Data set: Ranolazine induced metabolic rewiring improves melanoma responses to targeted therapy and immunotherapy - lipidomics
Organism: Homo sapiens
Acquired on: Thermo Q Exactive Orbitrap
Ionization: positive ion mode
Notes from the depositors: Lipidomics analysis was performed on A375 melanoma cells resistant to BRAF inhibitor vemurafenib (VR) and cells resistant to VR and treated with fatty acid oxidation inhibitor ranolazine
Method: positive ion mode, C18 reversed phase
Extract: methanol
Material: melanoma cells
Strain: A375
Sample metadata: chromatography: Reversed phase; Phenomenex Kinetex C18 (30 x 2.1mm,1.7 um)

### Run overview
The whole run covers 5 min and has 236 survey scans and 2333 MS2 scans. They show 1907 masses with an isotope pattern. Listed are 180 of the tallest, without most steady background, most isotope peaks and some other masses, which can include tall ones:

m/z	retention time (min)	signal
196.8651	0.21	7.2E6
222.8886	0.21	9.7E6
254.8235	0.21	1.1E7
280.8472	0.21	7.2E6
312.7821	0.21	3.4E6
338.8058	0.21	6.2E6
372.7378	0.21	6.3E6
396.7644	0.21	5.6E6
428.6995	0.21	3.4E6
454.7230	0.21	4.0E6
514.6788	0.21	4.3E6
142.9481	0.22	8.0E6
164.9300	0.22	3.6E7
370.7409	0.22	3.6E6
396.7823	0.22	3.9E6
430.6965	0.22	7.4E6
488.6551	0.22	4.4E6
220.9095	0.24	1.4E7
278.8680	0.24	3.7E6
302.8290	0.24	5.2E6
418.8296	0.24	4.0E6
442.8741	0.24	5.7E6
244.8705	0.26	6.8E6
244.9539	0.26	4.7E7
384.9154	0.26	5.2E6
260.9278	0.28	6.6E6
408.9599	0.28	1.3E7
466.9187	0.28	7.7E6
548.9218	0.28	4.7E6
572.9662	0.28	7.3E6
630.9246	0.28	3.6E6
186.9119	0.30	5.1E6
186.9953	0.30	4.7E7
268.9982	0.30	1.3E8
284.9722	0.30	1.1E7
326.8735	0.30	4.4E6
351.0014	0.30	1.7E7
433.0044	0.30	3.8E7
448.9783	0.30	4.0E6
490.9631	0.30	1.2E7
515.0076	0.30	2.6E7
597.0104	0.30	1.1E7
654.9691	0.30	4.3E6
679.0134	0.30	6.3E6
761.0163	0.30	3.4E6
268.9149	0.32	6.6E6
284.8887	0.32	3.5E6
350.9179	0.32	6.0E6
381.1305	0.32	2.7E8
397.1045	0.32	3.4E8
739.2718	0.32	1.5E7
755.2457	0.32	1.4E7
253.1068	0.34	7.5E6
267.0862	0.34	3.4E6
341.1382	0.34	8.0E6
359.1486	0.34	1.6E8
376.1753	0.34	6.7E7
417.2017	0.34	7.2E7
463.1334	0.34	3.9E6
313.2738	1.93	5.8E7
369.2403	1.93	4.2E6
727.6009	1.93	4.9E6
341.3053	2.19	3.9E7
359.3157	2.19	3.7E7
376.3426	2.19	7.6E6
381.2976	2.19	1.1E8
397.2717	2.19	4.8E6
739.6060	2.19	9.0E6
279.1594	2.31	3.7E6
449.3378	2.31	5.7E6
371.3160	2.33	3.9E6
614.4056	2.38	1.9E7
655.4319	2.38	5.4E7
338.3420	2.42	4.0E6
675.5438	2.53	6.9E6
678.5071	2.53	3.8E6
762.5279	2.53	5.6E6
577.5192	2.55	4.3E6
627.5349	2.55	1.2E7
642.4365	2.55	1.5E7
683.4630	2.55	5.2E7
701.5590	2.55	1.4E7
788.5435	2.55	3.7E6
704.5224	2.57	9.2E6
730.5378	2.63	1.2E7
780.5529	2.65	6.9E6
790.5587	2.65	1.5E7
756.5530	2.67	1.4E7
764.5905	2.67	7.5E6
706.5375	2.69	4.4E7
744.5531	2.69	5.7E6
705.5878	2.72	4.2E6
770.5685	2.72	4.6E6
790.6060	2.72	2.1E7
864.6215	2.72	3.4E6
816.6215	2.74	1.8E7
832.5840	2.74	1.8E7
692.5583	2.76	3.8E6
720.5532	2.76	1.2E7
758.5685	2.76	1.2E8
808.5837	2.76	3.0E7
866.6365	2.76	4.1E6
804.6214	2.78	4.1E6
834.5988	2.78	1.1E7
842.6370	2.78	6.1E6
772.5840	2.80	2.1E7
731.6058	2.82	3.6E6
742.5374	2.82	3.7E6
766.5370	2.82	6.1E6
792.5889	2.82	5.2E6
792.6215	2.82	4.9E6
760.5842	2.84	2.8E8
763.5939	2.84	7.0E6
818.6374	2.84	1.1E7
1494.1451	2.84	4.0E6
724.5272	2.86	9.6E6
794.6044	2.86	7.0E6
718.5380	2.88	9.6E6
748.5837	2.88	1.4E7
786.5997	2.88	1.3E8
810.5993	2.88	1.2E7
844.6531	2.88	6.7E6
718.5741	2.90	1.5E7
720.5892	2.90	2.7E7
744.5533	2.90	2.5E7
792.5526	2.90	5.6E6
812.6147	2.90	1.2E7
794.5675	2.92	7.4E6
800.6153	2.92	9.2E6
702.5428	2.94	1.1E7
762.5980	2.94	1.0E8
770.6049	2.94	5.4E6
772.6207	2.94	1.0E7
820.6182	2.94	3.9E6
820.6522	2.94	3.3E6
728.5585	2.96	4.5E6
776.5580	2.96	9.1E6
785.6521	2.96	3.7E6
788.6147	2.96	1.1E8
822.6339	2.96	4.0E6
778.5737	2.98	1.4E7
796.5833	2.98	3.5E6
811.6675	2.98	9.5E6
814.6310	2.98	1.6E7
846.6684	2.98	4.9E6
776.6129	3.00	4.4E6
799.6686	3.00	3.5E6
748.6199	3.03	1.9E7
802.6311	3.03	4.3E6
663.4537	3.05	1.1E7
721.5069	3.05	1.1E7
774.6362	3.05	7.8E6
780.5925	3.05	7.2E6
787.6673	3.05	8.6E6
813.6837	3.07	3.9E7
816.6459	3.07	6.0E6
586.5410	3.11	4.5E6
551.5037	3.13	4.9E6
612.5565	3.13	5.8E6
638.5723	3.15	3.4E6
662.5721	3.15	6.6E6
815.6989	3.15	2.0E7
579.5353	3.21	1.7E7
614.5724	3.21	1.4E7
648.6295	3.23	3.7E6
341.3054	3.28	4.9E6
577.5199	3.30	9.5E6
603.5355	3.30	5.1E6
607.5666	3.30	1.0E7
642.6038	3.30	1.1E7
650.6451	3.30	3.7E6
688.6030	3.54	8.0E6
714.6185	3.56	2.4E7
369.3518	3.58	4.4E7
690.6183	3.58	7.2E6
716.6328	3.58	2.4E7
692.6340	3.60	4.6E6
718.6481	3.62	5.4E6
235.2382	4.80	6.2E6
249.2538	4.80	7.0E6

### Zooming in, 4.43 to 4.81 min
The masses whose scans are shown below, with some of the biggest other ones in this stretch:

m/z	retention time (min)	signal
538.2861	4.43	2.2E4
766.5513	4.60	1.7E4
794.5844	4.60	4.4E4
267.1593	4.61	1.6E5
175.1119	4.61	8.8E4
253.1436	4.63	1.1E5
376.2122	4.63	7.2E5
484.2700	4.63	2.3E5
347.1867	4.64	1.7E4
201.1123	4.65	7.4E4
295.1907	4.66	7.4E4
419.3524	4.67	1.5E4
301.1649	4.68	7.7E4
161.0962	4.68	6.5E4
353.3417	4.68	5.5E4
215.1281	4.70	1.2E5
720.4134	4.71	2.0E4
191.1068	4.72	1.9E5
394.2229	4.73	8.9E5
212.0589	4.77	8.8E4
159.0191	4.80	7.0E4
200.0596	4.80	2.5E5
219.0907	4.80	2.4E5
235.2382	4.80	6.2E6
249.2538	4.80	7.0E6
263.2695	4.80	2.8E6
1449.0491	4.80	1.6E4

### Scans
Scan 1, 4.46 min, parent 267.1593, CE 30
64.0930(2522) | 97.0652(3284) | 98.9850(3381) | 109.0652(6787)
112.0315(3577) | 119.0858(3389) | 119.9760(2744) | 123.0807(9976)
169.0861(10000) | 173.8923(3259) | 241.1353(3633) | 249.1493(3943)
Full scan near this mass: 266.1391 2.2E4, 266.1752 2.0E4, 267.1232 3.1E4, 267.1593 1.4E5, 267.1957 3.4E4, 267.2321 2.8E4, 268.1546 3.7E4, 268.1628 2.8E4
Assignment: Ion formula C15H23O4+; adduct and structure open.
Structure candidates for C15H22O4 [M+H]+, most likely first:
Sambucinol, CC1=CC23OC4C(O)CC(C)(C4(CO)O2)C3(C)CC1 0.31
other 0.69
Assigned peaks:
249.1493 C15H21O3+
169.0861 C9H13O3+
123.0807 C8H11O+
119.0858 C9H11+
109.0652 C7H9O+
97.0652 C6H9O+

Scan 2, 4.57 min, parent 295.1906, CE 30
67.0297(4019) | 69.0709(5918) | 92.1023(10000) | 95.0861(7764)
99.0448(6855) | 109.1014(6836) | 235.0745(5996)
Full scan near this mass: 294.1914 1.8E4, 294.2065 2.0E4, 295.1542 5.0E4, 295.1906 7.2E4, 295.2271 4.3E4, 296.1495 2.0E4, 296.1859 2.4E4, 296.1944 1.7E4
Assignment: Best ion formula, uncertain: C17H27O4+. The spectrum may be mixed.
Structure candidates for C17H26O4 [M+H]+, most likely first:
CCOC(=O)C(=CCC1CC=C(C)C1(C)C)C(=O)OCC 0.17
other 0.83
Assigned peaks:
109.1014 C8H13+
99.0448 C5H7O2+
95.0861 C7H11+
69.0709 C5H9+

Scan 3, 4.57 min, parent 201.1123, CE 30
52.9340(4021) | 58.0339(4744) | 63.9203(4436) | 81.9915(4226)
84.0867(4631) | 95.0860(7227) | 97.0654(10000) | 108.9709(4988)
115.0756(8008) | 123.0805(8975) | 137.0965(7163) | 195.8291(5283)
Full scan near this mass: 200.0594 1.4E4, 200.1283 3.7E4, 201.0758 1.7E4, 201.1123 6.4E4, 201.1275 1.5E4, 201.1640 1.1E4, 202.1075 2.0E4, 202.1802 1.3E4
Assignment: Best ion formula, uncertain: C10H17O4+. The spectrum may be mixed.
Structure candidates for C10H16O4 [M+H]+, most likely first:
Decarestrictine J, CC1CC(O)CCCC(=O)CC(=O)O1 0.10
COC(=O)C1OC2(CCCC2)OC1C 0.05
2-Hydroxycampholonic acid, CC1(O)C(=O)CC(CC(=O)O)C1(C)C 0.04
other 0.81
Assigned peaks:
137.0965 C9H13O+
123.0805 C8H11O+
115.0756 C6H11O2+
97.0654 C6H9O+
95.0860 C7H11+

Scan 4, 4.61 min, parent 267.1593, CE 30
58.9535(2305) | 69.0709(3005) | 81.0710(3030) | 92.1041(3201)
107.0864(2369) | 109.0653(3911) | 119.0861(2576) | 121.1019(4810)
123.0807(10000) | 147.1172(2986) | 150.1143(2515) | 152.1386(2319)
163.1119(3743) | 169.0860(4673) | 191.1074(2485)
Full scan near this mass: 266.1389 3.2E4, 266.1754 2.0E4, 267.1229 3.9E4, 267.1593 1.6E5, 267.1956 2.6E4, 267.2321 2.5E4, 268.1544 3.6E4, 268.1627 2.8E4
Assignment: C15H23O4+; most likely C15H22O4 as [M+H]+. No structure assigned.
Structure candidates for C15H22O4 [M+H]+, most likely first:
CC1=COC2OC3(C)CCC4C(C)CCC1C24OO3 0.36
Deoxyartemisinin, CC1CCC2C(C)C(=O)OC3OC4(C)CCC1C32O4 0.10
CC(=O)CCC12CC(=O)OC1(C(C)C)C(=O)CC2C 0.04
CC1C(=O)OC23CC(C)(C)C4OC42C(C)CCC13O 0.03
other 0.47
Assigned peaks:
191.1074 C12H15O2+
169.0860 C9H13O3+
163.1119 C11H15O+
147.1172 C11H15+
123.0807 C8H11O+
121.1019 C9H13+
119.0861 C9H11+
109.0653 C7H9O+
107.0864 C8H11+
81.0710 C6H9+
69.0709 C5H9+

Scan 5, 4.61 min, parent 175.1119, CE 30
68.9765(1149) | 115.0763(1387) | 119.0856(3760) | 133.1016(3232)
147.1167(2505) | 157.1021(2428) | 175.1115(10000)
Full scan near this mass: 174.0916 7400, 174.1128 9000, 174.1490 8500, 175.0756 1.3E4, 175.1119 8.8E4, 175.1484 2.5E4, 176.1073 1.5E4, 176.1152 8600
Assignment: Ion formula C12H15O+; adduct and structure open.
Assigned peaks:
175.1115 precursor
157.1021 C12H13+
147.1167 C11H15+
133.1016 C10H13+
119.0856 C9H11+

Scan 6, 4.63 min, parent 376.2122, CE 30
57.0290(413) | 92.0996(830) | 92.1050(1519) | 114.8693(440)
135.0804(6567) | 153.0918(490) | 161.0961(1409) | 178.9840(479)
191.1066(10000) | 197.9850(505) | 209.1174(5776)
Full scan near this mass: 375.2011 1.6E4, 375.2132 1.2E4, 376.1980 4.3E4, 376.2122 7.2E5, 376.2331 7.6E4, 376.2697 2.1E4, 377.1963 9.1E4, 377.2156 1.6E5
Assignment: Ion formula C21H30NO5+; adduct and structure open. Another ion of the same compound would help confirm this.

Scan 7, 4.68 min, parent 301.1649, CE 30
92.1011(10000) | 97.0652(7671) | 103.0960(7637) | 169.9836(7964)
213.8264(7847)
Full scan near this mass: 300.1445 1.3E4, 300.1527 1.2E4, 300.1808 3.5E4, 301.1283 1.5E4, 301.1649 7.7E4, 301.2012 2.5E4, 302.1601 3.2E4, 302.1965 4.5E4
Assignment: Best ion formula, uncertain: C15H25O6+. Another ion of the same compound would help confirm this. Much of the strong signal is not assigned to this ion.

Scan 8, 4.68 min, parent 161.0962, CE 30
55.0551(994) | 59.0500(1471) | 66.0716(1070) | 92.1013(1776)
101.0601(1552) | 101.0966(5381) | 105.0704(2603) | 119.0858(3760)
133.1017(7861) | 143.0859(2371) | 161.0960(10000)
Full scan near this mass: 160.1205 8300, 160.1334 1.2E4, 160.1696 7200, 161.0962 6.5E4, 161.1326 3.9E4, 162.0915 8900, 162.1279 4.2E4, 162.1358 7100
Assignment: Ion formula C11H13O+; adduct and structure open.
Assigned peaks:
161.0960 precursor
143.0859 C11H11+
133.1017 C10H13+
119.0858 C9H11+
105.0704 C8H9+
59.0500 C3H7O+
55.0551 C4H7+

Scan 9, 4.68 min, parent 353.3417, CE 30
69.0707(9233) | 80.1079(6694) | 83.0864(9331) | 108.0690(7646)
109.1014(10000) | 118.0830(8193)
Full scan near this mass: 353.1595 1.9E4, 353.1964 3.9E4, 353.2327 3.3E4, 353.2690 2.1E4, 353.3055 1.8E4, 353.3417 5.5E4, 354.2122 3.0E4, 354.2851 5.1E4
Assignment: Best ion formula, uncertain: C23H45O2+. The spectrum may be mixed.
Assigned peaks:
109.1014 C8H13+
83.0864 C6H11+
69.0707 C5H9+

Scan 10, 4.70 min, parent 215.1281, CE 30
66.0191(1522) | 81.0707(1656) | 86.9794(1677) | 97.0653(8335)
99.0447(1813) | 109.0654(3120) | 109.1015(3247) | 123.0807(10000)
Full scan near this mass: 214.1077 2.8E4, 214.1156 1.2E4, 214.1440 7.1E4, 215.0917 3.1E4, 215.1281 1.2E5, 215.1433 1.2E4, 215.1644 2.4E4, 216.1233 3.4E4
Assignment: C11H19O4+; most likely C11H18O4 as [M+H]+. No structure assigned.
Assigned peaks:
123.0807 C8H11O+
109.1015 C8H13+
109.0654 C7H9O+
99.0447 C5H7O2+
97.0653 C6H9O+
81.0707 C6H9+

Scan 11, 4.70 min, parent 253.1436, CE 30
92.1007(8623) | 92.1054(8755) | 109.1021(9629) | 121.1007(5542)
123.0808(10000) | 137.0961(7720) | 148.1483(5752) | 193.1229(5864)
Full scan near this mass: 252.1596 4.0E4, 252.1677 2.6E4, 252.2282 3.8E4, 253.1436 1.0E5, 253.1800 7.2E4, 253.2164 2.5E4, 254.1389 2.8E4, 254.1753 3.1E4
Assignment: Best ion formula, uncertain: C14H21O4+. The spectrum may be mixed.
Structure candidates, most likely first:
COC(=O)CC(C=O)CC1=CCCC(C)(C)C1=O as [M+H]+ 0.09
CC(=O)OCC=C(C)C1OC(=O)C(C)(C)C(O)C1C as [M+H-H2O]+ 0.05
[4-(prop-2-enoyloxymethyl)cyclohexyl]methyl prop-2-enoate, C=CC(=O)OCC1CCC(COC(=O)C=C)CC1 as [M+H]+ 0.03
other 0.83
Assigned peaks:
193.1229 C12H17O2+
137.0961 C9H13O+
123.0808 C8H11O+
109.1021 C8H13+

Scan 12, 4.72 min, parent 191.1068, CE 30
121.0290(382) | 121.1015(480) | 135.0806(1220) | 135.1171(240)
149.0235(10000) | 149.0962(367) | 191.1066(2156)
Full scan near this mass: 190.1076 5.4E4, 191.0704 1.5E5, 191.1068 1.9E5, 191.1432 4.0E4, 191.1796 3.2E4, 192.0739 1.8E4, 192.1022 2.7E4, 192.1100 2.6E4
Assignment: Ion formula C12H15O2+; adduct and structure open. Another ion of the same compound would help confirm this. Much of the strong signal is not assigned to this ion. The spectrum may be mixed.

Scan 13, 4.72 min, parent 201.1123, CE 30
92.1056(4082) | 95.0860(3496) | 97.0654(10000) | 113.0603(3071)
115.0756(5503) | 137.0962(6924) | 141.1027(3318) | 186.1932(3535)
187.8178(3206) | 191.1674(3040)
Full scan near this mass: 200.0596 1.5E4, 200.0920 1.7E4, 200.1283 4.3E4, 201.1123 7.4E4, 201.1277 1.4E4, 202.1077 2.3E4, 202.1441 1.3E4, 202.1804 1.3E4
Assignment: Ion formula C10H17O4+; adduct and structure open.
Assigned peaks:
137.0962 C9H13O+
115.0756 C6H11O2+
113.0603 C6H9O2+
97.0654 C6H9O+
95.0860 C7H11+

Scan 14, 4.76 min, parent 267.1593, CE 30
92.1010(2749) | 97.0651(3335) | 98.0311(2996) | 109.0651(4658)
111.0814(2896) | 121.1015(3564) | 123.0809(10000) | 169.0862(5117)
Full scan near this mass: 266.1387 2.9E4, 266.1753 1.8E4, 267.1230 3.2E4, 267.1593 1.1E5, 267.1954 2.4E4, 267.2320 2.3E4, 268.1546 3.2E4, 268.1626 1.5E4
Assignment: Ion formula C15H23O4+; adduct and structure open.
Assigned peaks:
169.0862 C9H13O3+
123.0809 C8H11O+
121.1015 C9H13+
111.0814 C7H11O+
109.0651 C7H9O+
97.0651 C6H9O+

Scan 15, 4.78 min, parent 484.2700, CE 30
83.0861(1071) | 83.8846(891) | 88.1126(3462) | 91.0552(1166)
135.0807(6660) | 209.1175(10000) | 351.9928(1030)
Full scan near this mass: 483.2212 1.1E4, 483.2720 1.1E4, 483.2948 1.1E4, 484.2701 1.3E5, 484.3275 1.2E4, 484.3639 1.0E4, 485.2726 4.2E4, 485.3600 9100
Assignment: Ion formula C28H38NO6+; adduct and structure open. Class: Benzene and substituted derivatives.
Assigned peaks:
209.1175 C12H17O3+
135.0807 C9H11O+
91.0552 C7H7+
83.0861 C6H11+

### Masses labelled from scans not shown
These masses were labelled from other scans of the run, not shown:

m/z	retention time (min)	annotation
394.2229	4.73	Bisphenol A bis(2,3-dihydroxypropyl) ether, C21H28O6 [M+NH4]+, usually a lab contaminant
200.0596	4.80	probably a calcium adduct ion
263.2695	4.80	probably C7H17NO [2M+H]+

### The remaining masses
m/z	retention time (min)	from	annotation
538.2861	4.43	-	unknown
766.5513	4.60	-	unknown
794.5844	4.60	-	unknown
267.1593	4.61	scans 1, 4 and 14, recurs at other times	probably C15H22O4 [M+H]+ (perhaps background, or a peak's tail)
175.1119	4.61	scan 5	C12H15O+
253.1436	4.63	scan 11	tentatively C14H21O4+ (the spectrum may be mixed)
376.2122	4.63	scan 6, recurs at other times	probably C21H30NO5+ (perhaps background, or a peak's tail)
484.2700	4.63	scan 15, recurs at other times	C28H38NO6+ (perhaps background, or a peak's tail)
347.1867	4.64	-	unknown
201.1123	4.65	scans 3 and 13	tentatively C10H17O4+ (the spectrum may be mixed)
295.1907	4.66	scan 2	tentatively C17H27O4+ (the spectrum may be mixed)
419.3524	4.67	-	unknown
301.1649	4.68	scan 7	tentatively C15H25O6+ (the spectrum may be mixed)
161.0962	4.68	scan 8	C11H13O+
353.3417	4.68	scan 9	tentatively C23H45O2+ (the spectrum may be mixed)
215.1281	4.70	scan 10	probably C11H18O4 [M+H]+
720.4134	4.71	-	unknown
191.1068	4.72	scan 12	probably C12H15O2+ (the spectrum may be mixed)
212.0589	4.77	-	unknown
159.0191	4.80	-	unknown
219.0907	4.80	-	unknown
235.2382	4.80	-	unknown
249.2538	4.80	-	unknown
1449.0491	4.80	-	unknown